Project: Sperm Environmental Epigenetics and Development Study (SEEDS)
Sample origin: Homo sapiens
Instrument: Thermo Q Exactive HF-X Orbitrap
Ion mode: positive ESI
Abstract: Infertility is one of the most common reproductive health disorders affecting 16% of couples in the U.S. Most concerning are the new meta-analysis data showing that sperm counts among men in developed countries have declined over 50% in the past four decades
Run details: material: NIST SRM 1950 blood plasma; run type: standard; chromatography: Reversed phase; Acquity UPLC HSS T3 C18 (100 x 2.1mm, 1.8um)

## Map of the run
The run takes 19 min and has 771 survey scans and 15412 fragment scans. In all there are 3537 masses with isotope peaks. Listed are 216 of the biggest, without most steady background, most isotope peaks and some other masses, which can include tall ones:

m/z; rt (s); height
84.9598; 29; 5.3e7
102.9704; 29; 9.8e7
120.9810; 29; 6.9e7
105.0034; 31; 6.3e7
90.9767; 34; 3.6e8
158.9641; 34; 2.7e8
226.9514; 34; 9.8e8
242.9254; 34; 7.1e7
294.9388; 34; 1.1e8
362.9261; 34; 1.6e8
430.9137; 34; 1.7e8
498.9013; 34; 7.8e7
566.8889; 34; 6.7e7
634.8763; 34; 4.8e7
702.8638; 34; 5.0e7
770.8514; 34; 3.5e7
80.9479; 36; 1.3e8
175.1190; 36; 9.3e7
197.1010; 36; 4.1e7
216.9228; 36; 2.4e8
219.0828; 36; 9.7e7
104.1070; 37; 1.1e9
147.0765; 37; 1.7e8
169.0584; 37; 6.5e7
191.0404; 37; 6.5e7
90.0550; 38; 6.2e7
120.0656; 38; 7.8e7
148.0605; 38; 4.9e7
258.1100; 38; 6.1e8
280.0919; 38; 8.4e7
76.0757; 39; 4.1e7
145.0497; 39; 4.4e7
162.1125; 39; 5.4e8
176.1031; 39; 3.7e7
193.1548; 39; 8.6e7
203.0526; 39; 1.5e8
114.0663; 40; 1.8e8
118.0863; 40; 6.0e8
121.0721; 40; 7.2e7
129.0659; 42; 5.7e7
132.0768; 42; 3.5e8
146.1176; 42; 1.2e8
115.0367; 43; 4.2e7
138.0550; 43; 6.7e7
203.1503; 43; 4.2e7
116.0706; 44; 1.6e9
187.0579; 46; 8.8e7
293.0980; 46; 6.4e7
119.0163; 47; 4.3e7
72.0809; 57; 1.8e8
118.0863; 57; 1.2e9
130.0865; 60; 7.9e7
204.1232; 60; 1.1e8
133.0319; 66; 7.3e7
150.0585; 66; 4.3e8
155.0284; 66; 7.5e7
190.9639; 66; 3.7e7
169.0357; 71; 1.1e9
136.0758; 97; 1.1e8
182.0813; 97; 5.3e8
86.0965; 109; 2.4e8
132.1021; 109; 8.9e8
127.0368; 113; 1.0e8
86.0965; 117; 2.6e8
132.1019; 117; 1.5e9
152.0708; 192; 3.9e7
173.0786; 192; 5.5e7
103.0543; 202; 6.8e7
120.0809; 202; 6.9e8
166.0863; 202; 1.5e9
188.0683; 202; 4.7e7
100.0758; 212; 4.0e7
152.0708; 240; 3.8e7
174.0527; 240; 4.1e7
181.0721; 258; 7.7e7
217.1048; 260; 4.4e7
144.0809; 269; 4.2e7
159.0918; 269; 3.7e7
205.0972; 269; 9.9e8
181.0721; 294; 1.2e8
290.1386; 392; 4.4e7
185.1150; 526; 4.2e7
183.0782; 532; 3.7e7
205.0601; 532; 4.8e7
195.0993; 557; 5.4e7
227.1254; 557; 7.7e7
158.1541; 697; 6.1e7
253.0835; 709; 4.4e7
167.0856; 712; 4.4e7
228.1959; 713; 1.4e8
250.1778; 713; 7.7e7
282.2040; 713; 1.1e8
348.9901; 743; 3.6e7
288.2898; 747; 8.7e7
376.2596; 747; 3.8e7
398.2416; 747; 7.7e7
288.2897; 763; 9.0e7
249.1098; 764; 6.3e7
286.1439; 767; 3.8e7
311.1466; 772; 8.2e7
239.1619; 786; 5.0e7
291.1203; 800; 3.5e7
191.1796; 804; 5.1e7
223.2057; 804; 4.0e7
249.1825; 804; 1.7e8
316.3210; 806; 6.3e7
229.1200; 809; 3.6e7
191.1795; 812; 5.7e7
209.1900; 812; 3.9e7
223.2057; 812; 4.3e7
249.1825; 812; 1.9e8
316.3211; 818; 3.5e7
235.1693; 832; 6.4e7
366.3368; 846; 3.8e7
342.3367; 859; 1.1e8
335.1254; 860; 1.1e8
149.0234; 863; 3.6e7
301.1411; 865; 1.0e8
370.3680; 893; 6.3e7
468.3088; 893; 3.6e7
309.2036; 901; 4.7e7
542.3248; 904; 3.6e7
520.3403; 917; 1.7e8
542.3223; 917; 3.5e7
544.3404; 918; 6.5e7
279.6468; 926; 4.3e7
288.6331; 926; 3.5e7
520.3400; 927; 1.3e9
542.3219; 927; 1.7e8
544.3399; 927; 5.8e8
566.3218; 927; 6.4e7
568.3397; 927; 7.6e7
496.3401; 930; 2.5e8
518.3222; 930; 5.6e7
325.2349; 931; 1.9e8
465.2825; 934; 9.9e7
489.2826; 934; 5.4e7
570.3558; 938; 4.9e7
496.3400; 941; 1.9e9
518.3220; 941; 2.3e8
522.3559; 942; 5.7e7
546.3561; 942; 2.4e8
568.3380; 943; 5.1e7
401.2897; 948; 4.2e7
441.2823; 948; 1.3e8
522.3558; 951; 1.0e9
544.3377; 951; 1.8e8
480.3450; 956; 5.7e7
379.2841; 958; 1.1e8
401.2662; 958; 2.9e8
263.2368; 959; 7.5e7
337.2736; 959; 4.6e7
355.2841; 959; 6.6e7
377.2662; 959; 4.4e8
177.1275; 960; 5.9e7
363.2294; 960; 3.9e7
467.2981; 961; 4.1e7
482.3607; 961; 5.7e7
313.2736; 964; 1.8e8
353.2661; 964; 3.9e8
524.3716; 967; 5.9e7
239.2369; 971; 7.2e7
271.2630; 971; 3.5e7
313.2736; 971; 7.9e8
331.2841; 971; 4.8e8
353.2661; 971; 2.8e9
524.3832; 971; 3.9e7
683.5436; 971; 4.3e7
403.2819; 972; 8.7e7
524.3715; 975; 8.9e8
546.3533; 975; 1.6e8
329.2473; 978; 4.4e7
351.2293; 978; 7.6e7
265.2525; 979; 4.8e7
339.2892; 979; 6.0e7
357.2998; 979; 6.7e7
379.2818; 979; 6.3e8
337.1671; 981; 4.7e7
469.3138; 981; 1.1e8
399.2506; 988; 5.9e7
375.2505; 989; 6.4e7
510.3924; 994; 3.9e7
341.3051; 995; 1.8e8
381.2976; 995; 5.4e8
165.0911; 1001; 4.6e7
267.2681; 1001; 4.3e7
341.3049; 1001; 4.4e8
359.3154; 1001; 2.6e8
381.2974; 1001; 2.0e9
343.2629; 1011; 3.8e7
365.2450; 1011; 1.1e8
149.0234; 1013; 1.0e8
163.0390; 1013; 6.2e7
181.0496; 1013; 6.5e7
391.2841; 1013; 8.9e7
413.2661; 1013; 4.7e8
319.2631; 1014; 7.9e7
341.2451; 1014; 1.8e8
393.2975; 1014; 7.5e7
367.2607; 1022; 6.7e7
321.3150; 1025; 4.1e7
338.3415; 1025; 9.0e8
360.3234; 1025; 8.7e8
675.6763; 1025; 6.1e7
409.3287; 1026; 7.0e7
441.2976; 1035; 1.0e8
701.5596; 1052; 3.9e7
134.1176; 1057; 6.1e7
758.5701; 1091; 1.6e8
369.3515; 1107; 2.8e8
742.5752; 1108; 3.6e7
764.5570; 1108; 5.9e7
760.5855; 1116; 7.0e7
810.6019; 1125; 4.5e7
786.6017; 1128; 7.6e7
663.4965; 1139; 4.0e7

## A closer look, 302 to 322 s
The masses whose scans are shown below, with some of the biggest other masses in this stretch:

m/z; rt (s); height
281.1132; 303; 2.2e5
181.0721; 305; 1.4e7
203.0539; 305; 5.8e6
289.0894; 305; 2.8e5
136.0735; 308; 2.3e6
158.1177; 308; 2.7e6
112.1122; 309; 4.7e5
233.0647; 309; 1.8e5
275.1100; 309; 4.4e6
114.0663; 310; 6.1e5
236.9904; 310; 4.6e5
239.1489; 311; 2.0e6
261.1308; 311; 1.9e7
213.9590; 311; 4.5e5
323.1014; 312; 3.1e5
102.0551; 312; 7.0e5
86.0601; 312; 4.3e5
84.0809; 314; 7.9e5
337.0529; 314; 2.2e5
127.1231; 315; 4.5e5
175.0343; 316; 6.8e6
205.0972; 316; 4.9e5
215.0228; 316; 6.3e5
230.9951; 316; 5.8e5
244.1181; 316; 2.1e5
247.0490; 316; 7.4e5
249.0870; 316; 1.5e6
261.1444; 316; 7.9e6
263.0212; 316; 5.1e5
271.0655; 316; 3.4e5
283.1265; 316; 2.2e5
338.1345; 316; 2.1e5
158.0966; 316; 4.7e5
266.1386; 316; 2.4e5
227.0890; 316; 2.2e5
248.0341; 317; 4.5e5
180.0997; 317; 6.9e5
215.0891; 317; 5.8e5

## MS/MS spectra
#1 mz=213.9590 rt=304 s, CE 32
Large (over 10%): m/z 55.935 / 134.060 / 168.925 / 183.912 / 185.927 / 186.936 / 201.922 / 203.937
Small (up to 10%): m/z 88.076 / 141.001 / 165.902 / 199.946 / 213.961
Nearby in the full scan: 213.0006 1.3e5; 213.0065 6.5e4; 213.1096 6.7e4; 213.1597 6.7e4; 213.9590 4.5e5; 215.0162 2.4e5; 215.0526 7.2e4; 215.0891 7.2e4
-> Likely inorganic or metal-containing ion. (p = 0.80)

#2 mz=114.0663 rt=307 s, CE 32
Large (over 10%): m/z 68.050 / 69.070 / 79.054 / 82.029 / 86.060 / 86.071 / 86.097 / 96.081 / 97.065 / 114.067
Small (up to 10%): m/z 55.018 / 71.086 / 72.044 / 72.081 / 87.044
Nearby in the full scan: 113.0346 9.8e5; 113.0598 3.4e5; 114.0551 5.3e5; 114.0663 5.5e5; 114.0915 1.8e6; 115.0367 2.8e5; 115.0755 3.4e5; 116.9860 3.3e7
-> Composition C4H8N3O+; not identified further. A better scan would help confirm this. The spectrum may be mixed.

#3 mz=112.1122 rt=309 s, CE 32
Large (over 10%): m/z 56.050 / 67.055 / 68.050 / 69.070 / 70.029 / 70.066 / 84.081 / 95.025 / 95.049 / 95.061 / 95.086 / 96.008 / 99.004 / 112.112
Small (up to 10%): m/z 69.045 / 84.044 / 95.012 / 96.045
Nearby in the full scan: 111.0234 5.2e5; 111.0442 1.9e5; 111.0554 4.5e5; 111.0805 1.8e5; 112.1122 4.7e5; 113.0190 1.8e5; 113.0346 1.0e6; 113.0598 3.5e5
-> Tentative composition C7H14N+. Possibly formed in the source. The spectrum may be mixed.

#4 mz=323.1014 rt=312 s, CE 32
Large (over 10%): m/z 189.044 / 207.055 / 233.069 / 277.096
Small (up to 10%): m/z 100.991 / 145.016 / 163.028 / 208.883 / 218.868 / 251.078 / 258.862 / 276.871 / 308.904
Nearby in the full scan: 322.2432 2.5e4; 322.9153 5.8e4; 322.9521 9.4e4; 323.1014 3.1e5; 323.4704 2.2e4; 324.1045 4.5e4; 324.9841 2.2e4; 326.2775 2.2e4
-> Likely metal adduct ion. (p = 0.51)

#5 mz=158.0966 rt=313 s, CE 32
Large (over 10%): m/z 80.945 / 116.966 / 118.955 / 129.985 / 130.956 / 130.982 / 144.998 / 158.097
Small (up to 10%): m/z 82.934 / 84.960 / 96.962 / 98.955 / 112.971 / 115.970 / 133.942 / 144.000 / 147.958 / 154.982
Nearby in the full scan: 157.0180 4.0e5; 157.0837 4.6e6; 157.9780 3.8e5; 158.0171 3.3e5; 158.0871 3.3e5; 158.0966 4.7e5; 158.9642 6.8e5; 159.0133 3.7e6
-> Tentative composition C11H12N+. This spectrum alone may not be enough to confirm it. Much of the strong signal is not assigned to this ion. The spectrum may be mixed.

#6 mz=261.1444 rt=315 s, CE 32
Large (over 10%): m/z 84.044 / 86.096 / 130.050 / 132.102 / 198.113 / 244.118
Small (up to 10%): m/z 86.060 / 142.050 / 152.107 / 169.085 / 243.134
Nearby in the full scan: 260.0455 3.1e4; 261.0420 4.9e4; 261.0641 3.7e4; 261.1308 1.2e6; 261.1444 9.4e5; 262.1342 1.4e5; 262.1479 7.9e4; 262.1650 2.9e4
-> Putatively gamma-Glutamylleucine (C11H20N2O5, [M+H]+): CC(C)CC(N=C(O)CCC(N)C(=O)O)C(=O)O No standard was run, so an isomer is possible. Compound class: Organic acids and derivatives > Carboxylic acids and derivatives.
Assigned peaks:
  84.044 = C4H6NO+
  86.060 = C4H8NO+
  86.096 = C5H12N+
  130.050 = C5H8NO3+
  132.102 = C6H14NO2+
  142.050 = C6H8NO3+
  152.107 = C9H14NO+
  169.085 = C9H13O3+ loss of C2H8N2O2
  198.113 = C10H16NO3+ loss of CH5NO2
  243.134 = C11H19N2O4+ loss of H2O
  244.118 = C11H18NO5+ loss of NH3

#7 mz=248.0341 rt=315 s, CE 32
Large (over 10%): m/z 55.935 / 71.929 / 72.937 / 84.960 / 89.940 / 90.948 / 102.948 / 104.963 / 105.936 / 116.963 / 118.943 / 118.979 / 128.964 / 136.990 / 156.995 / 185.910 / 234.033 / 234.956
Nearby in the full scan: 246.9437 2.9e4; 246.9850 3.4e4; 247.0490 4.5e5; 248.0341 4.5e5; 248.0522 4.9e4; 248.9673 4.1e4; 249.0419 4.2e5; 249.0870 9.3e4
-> Likely inorganic or metal-containing ion. (p = 0.80)

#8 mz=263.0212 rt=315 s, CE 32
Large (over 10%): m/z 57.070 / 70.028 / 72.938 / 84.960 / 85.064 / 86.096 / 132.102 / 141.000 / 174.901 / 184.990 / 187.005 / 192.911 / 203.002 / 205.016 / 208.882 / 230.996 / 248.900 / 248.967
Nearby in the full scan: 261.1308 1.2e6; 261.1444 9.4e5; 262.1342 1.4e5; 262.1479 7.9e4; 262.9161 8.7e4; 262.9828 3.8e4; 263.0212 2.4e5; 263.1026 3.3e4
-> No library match. No confident formula. Losses from the precursor: CH4O to 230.996. By mass alone: 70.028 C3H4NO+, 57.070 C4H9+.

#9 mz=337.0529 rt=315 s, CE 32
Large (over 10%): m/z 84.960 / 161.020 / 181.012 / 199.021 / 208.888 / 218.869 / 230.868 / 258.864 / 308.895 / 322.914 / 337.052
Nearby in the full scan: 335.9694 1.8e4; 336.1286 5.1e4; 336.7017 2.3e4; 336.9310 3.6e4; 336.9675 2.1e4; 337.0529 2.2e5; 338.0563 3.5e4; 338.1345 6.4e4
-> Ion C13H14NaO9+, likely [M+Na]+ of C13H14O9; structure open. (p = 0.94). Likely class: Organooxygen compounds.
Assigned peaks:
  161.020 = C7H6NaO3+
  181.012 = C8H5O5+
  199.021 = C6H8NaO6+
  337.052 = precursor
Possible structures for C13H14O9 [M+Na]+ (probability):
  0.14 1-Salicylate glucuronide, O=C(O)c1ccccc1OC1OC(C(=O)O)C(O)C(O)C1O
  0.09 O=C(O)c1ccc(OC2OC(C(=O)O)C(O)C(O)C2O)cc1
  0.06 Salicylacyl glucuronide, O=C(OC1OC(C(=O)O)C(O)C(O)C1O)c1ccccc1O
  0.03 O=C(O)c1cccc(OC2OC(C(=O)O)C(O)C(O)C2O)c1
  0.68 none of these

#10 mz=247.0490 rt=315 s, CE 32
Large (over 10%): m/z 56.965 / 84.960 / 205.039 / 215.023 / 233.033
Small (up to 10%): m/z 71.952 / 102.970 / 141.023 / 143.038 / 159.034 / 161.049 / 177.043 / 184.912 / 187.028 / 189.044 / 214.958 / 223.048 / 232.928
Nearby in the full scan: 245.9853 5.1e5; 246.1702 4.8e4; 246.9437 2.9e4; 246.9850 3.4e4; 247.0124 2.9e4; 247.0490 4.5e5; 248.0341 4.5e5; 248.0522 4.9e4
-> Probably not a sample metabolite as such: calcium adduct ion, CaC8H15O6+. (p = 0.76)

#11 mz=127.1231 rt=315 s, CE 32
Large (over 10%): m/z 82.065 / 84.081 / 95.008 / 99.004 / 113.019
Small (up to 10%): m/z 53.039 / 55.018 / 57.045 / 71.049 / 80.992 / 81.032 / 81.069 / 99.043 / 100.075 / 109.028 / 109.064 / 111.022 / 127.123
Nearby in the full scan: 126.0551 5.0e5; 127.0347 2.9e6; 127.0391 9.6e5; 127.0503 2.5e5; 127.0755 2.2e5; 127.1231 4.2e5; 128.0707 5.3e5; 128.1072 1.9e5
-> Tentative composition C7H15N2+. This spectrum alone may not be enough to confirm it. The spectrum may be mixed.

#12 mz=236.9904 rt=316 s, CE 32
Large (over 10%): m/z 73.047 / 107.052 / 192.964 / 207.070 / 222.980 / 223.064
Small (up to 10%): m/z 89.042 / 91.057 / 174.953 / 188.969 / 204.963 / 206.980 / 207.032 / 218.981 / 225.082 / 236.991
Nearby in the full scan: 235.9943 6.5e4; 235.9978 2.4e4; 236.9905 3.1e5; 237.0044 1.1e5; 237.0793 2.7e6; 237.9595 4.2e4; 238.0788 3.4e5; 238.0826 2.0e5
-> Likely siloxane background ion. (p = 0.95) The spectrum may be mixed.

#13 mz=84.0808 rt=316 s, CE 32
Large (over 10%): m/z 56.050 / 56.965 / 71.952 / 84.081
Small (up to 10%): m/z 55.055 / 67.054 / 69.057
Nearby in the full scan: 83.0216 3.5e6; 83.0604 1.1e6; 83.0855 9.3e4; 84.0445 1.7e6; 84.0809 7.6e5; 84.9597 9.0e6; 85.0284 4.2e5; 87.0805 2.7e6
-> Composition C5H10N+; not identified further. The spectrum may be mixed.

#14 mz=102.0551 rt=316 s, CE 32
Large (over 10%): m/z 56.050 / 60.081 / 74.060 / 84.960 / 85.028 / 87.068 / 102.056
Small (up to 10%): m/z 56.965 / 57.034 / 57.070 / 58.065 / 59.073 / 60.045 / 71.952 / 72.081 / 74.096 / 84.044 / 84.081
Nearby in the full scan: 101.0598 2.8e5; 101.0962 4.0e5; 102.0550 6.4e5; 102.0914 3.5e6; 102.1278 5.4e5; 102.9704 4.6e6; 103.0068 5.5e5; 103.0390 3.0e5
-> Ion C4H8NO2+, likely [M+H]+ of C4H7NO2; structure open. The spectrum may be mixed.

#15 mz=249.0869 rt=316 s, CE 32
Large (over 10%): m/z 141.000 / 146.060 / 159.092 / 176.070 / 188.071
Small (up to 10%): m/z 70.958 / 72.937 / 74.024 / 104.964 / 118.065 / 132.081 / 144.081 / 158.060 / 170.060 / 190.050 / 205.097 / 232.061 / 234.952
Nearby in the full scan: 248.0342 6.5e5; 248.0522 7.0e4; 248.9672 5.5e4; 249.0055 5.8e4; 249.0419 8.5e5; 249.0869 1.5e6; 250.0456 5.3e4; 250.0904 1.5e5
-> Ion C12H13N2O4+, likely [M+H]+ of C12H12N2O4; structure open. (p = 0.94).
Assigned peaks:
  74.024 = C2H4NO2+
  118.065 = C8H8N+
  132.081 = C9H10N+
  144.081 = C10H10N+
  146.060 = C9H8NO+
  159.092 = C10H11N2+ loss of C2H2O4
  170.060 = C11H8NO+ loss of CH5NO3
  176.070 = C10H10NO2+ loss of C2H3NO2
  188.071 = C11H10NO2+ loss of CH3NO2
  205.097 = C11H13N2O2+ loss of CO2
  232.061 = C12H10NO4+ loss of NH3
Possible structures for C12H12N2O4 [M+H]+ (probability):
  0.35 3-(2-amino-2-carboxyethyl)indole-1-carboxylic acid, NC(Cc1cn(C(=O)O)c2ccccc12)C(=O)O
  0.14 2-(carboxyamino)-3-(1H-indol-3-yl)propanoic acid, O=C(O)NC(Cc1c[nH]c2ccccc12)C(=O)O
  0.51 none of these

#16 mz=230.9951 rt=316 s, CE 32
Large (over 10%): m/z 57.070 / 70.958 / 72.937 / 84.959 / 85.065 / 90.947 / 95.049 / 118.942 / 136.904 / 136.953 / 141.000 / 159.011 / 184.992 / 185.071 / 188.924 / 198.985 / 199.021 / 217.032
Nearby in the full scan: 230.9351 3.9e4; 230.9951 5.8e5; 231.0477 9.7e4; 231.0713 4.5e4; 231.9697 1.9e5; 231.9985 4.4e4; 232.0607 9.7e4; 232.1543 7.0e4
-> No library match. No confident formula.

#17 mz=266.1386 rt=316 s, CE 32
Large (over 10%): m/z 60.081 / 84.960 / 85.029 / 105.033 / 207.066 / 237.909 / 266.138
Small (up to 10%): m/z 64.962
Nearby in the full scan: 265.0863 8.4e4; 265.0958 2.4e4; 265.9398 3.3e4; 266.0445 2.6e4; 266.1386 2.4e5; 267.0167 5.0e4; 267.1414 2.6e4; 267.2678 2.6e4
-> Composition C14H20NO4+; not identified further. (p = 1.00).
Assigned peaks:
  60.081 = C3H10N+
  85.029 = C4H5O2+
  105.033 = C7H5O+
  207.066 = C11H11O4+ loss of C3H9N
  266.138 = precursor

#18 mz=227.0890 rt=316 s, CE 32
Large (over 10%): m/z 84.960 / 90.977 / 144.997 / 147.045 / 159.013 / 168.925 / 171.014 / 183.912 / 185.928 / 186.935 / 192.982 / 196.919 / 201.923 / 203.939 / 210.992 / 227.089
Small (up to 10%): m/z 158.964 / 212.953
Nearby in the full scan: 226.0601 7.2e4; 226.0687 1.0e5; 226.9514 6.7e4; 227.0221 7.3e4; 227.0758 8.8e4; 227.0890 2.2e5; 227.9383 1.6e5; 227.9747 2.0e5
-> Likely inorganic or metal-containing ion. (p = 0.80) The spectrum may be mixed.

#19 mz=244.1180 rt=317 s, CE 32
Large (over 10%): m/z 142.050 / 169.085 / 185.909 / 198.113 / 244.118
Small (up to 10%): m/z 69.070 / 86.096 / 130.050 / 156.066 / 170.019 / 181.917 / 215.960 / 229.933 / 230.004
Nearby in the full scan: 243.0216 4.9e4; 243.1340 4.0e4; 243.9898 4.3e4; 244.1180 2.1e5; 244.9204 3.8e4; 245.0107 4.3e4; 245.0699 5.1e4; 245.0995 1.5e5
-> Elutes with scan 6, and the two masses fit one molecule, C11H20N2O5, as [M+H]+ there and [M+H-NH3]+ here. That would make the ion C11H18NO5+.
Assigned peaks:
  69.070 = C5H9+
  86.096 = C5H12N+
  130.050 = C5H8NO3+
  142.050 = C6H8NO3+
  156.066 = C7H10NO3+ loss of C4H8O2
  169.085 = C9H13O3+ loss of C2H5NO2
  198.113 = C10H16NO3+ loss of CH2O2
  244.118 = precursor
Possible structures for C11H17NO5 [M+H]+ (probability):
  0.37 CC(C)CC(C(=O)O)N1CC(C(=O)O)CC1=O
  0.05 CCC(C)C(C(=O)O)N1CC(C(=O)O)CC1=O
  0.58 none of these

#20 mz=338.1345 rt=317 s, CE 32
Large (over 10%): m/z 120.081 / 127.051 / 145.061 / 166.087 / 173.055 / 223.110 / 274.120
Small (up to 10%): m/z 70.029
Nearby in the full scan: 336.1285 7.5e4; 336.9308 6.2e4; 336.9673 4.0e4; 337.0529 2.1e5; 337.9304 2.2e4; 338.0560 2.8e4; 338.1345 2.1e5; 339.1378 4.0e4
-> [M+H]+ of C15H19N3O6; a weak lead is Asp-Gly-Phe, NC(CC(=O)O)C(=O)NCC(=O)NC(Cc1ccccc1)C(=O)O or something close to it. (p = 0.63).
Assigned peaks:
  70.029 = C3H4NO+
  120.081 = C8H10N+
  127.051 = C5H7N2O2+
  145.061 = C5H9N2O3+
  166.087 = C9H12NO2+
  173.055 = C6H9N2O4+
  223.110 = C14H13N3+•
  274.120 = C14H16N3O3+ loss of CH2O2 + H2O

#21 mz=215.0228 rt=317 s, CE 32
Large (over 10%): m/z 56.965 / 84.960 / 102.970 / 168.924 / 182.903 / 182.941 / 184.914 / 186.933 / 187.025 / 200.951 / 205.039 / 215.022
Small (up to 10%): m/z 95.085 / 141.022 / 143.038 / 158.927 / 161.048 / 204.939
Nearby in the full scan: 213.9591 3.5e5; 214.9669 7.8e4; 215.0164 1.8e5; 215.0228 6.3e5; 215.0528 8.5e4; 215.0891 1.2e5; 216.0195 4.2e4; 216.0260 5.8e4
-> Likely inorganic or metal-containing ion. (p = 0.80)

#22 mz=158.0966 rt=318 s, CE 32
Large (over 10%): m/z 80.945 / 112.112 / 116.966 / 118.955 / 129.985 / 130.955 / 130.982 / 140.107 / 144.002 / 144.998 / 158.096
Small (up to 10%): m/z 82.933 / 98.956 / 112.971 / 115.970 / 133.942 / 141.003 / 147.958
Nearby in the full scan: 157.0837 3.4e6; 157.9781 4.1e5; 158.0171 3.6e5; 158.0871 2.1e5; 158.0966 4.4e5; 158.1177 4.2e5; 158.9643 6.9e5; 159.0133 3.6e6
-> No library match. No confident formula. The spectrum may be mixed.

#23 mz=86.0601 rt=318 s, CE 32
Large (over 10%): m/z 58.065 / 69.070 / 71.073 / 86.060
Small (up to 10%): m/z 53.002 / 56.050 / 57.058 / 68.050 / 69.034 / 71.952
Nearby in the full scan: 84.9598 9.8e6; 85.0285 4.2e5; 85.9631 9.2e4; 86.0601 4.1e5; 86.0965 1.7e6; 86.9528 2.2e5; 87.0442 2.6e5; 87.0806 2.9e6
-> Ion C4H8NO+, likely [M+H]+ of C4H7NO; structure open. The spectrum may be mixed.

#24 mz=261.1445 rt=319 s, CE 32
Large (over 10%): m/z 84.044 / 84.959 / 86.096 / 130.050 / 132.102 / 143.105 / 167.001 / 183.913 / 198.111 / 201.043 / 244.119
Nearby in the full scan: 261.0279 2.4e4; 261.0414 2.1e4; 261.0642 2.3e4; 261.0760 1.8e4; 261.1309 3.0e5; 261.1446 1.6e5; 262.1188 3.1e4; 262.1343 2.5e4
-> [M+H]+ of C11H20N2O5; a weak lead is gamma-Glutamylleucine, CC(C)CC(NC(=O)CCC(N)C(=O)O)C(=O)O or something close to it. (p = 0.55) The spectrum may be mixed.
Assigned peaks:
  84.044 = C4H6NO+
  86.096 = C5H12N+
  130.050 = C5H8NO3+
  132.102 = C6H14NO2+
  244.119 = C11H18NO5+ loss of NH3

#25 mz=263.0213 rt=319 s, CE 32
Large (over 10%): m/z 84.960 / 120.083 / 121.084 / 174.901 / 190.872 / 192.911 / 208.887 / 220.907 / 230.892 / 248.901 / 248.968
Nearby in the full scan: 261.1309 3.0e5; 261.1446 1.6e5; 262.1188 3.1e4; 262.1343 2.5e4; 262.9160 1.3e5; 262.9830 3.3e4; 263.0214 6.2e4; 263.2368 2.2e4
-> Likely inorganic or metal-containing ion. (p = 0.65) The spectrum may be mixed.

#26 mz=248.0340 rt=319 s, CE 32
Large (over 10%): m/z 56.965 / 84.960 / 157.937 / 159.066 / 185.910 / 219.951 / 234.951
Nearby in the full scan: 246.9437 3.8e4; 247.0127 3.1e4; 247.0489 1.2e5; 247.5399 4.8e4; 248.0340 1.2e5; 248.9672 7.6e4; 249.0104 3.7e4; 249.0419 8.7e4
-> Likely inorganic or metal-containing ion. (p = 0.80)

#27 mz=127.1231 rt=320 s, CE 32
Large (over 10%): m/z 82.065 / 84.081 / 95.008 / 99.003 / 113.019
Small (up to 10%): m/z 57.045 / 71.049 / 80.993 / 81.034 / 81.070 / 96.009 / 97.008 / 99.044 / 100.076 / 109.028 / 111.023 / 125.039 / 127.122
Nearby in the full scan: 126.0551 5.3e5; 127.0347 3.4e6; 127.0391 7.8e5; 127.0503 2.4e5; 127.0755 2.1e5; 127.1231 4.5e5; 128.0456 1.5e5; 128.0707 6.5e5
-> Tentative composition C7H15N2+. This spectrum alone may not be enough to confirm it. Much of the strong signal is not assigned to this ion. The spectrum may be mixed.

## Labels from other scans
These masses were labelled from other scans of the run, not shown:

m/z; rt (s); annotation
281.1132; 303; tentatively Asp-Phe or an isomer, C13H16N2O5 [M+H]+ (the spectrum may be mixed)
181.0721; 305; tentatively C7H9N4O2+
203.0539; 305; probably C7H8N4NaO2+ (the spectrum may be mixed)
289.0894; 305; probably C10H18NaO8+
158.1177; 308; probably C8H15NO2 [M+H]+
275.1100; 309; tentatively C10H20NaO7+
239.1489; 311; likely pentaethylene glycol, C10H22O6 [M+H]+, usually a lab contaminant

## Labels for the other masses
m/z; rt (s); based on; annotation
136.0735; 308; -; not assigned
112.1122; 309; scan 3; tentatively C7H14N+ (the spectrum may be mixed)
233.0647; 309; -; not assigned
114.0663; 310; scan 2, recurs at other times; probably C4H8N3O+ (the spectrum may be mixed) (perhaps background, or a peak's tail)
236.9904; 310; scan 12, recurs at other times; probably a siloxane background ion (perhaps background, or a peak's tail)
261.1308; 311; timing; probably [M+Na]+ of the molecule that gives 239.1489 (likely pentaethylene glycol), usually a lab contaminant
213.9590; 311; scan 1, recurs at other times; probably an inorganic or metal-containing ion (perhaps background, or a peak's tail)
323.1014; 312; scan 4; probably a metal adduct ion
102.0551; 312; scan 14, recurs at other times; probably C4H7NO2 [M+H]+ (the spectrum may be mixed) (perhaps background, or a peak's tail)
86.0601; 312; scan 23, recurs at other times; probably C4H7NO [M+H]+ (the spectrum may be mixed) (perhaps background, or a peak's tail)
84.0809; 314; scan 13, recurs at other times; probably C5H10N+ (the spectrum may be mixed) (perhaps background, or a peak's tail)
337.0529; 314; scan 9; probably C13H14O9 [M+Na]+
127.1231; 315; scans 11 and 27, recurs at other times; tentatively C7H15N2+ (the spectrum may be mixed) (perhaps background, or a peak's tail)
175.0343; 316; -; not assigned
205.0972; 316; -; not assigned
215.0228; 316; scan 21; probably an inorganic or metal-containing ion
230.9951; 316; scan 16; not assigned
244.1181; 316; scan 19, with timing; probably [M+H-NH3]+ of the molecule that gives 261.1444 (putatively gamma-Glutamylleucine or an isomer)
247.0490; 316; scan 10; probably a calcium adduct ion
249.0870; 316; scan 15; probably C12H12N2O4 [M+H]+
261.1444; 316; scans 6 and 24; putatively gamma-Glutamylleucine or an isomer, C11H20N2O5 [M+H]+
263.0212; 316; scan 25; probably an inorganic or metal-containing ion
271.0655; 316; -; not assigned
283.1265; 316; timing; probably [M+Na]+ of the molecule that gives 261.1444 (putatively gamma-Glutamylleucine or an isomer)
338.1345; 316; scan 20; tentatively Asp-Gly-Phe or an isomer, C15H19N3O6 [M+H]+
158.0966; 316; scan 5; tentatively C11H12N+ (the spectrum may be mixed)
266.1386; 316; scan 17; C14H20NO4+
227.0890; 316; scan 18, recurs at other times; probably an inorganic or metal-containing ion (perhaps background, or a peak's tail)
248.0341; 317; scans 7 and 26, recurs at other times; probably an inorganic or metal-containing ion (perhaps background, or a peak's tail)
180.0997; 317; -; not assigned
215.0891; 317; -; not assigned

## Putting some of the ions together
- At 311 s, 2 masses probably come from one molecule, likely pentaethylene glycol (C10H22O6), usually a lab contaminant: 239.1489 [M+H]+ and 261.1308 [M+Na]+.
- At 316 s, 3 masses probably come from one molecule, putatively gamma-Glutamylleucine or an isomer (C11H20N2O5): 261.1444 [M+H]+, 283.1265 [M+Na]+ and 244.1181 [M+H-NH3]+.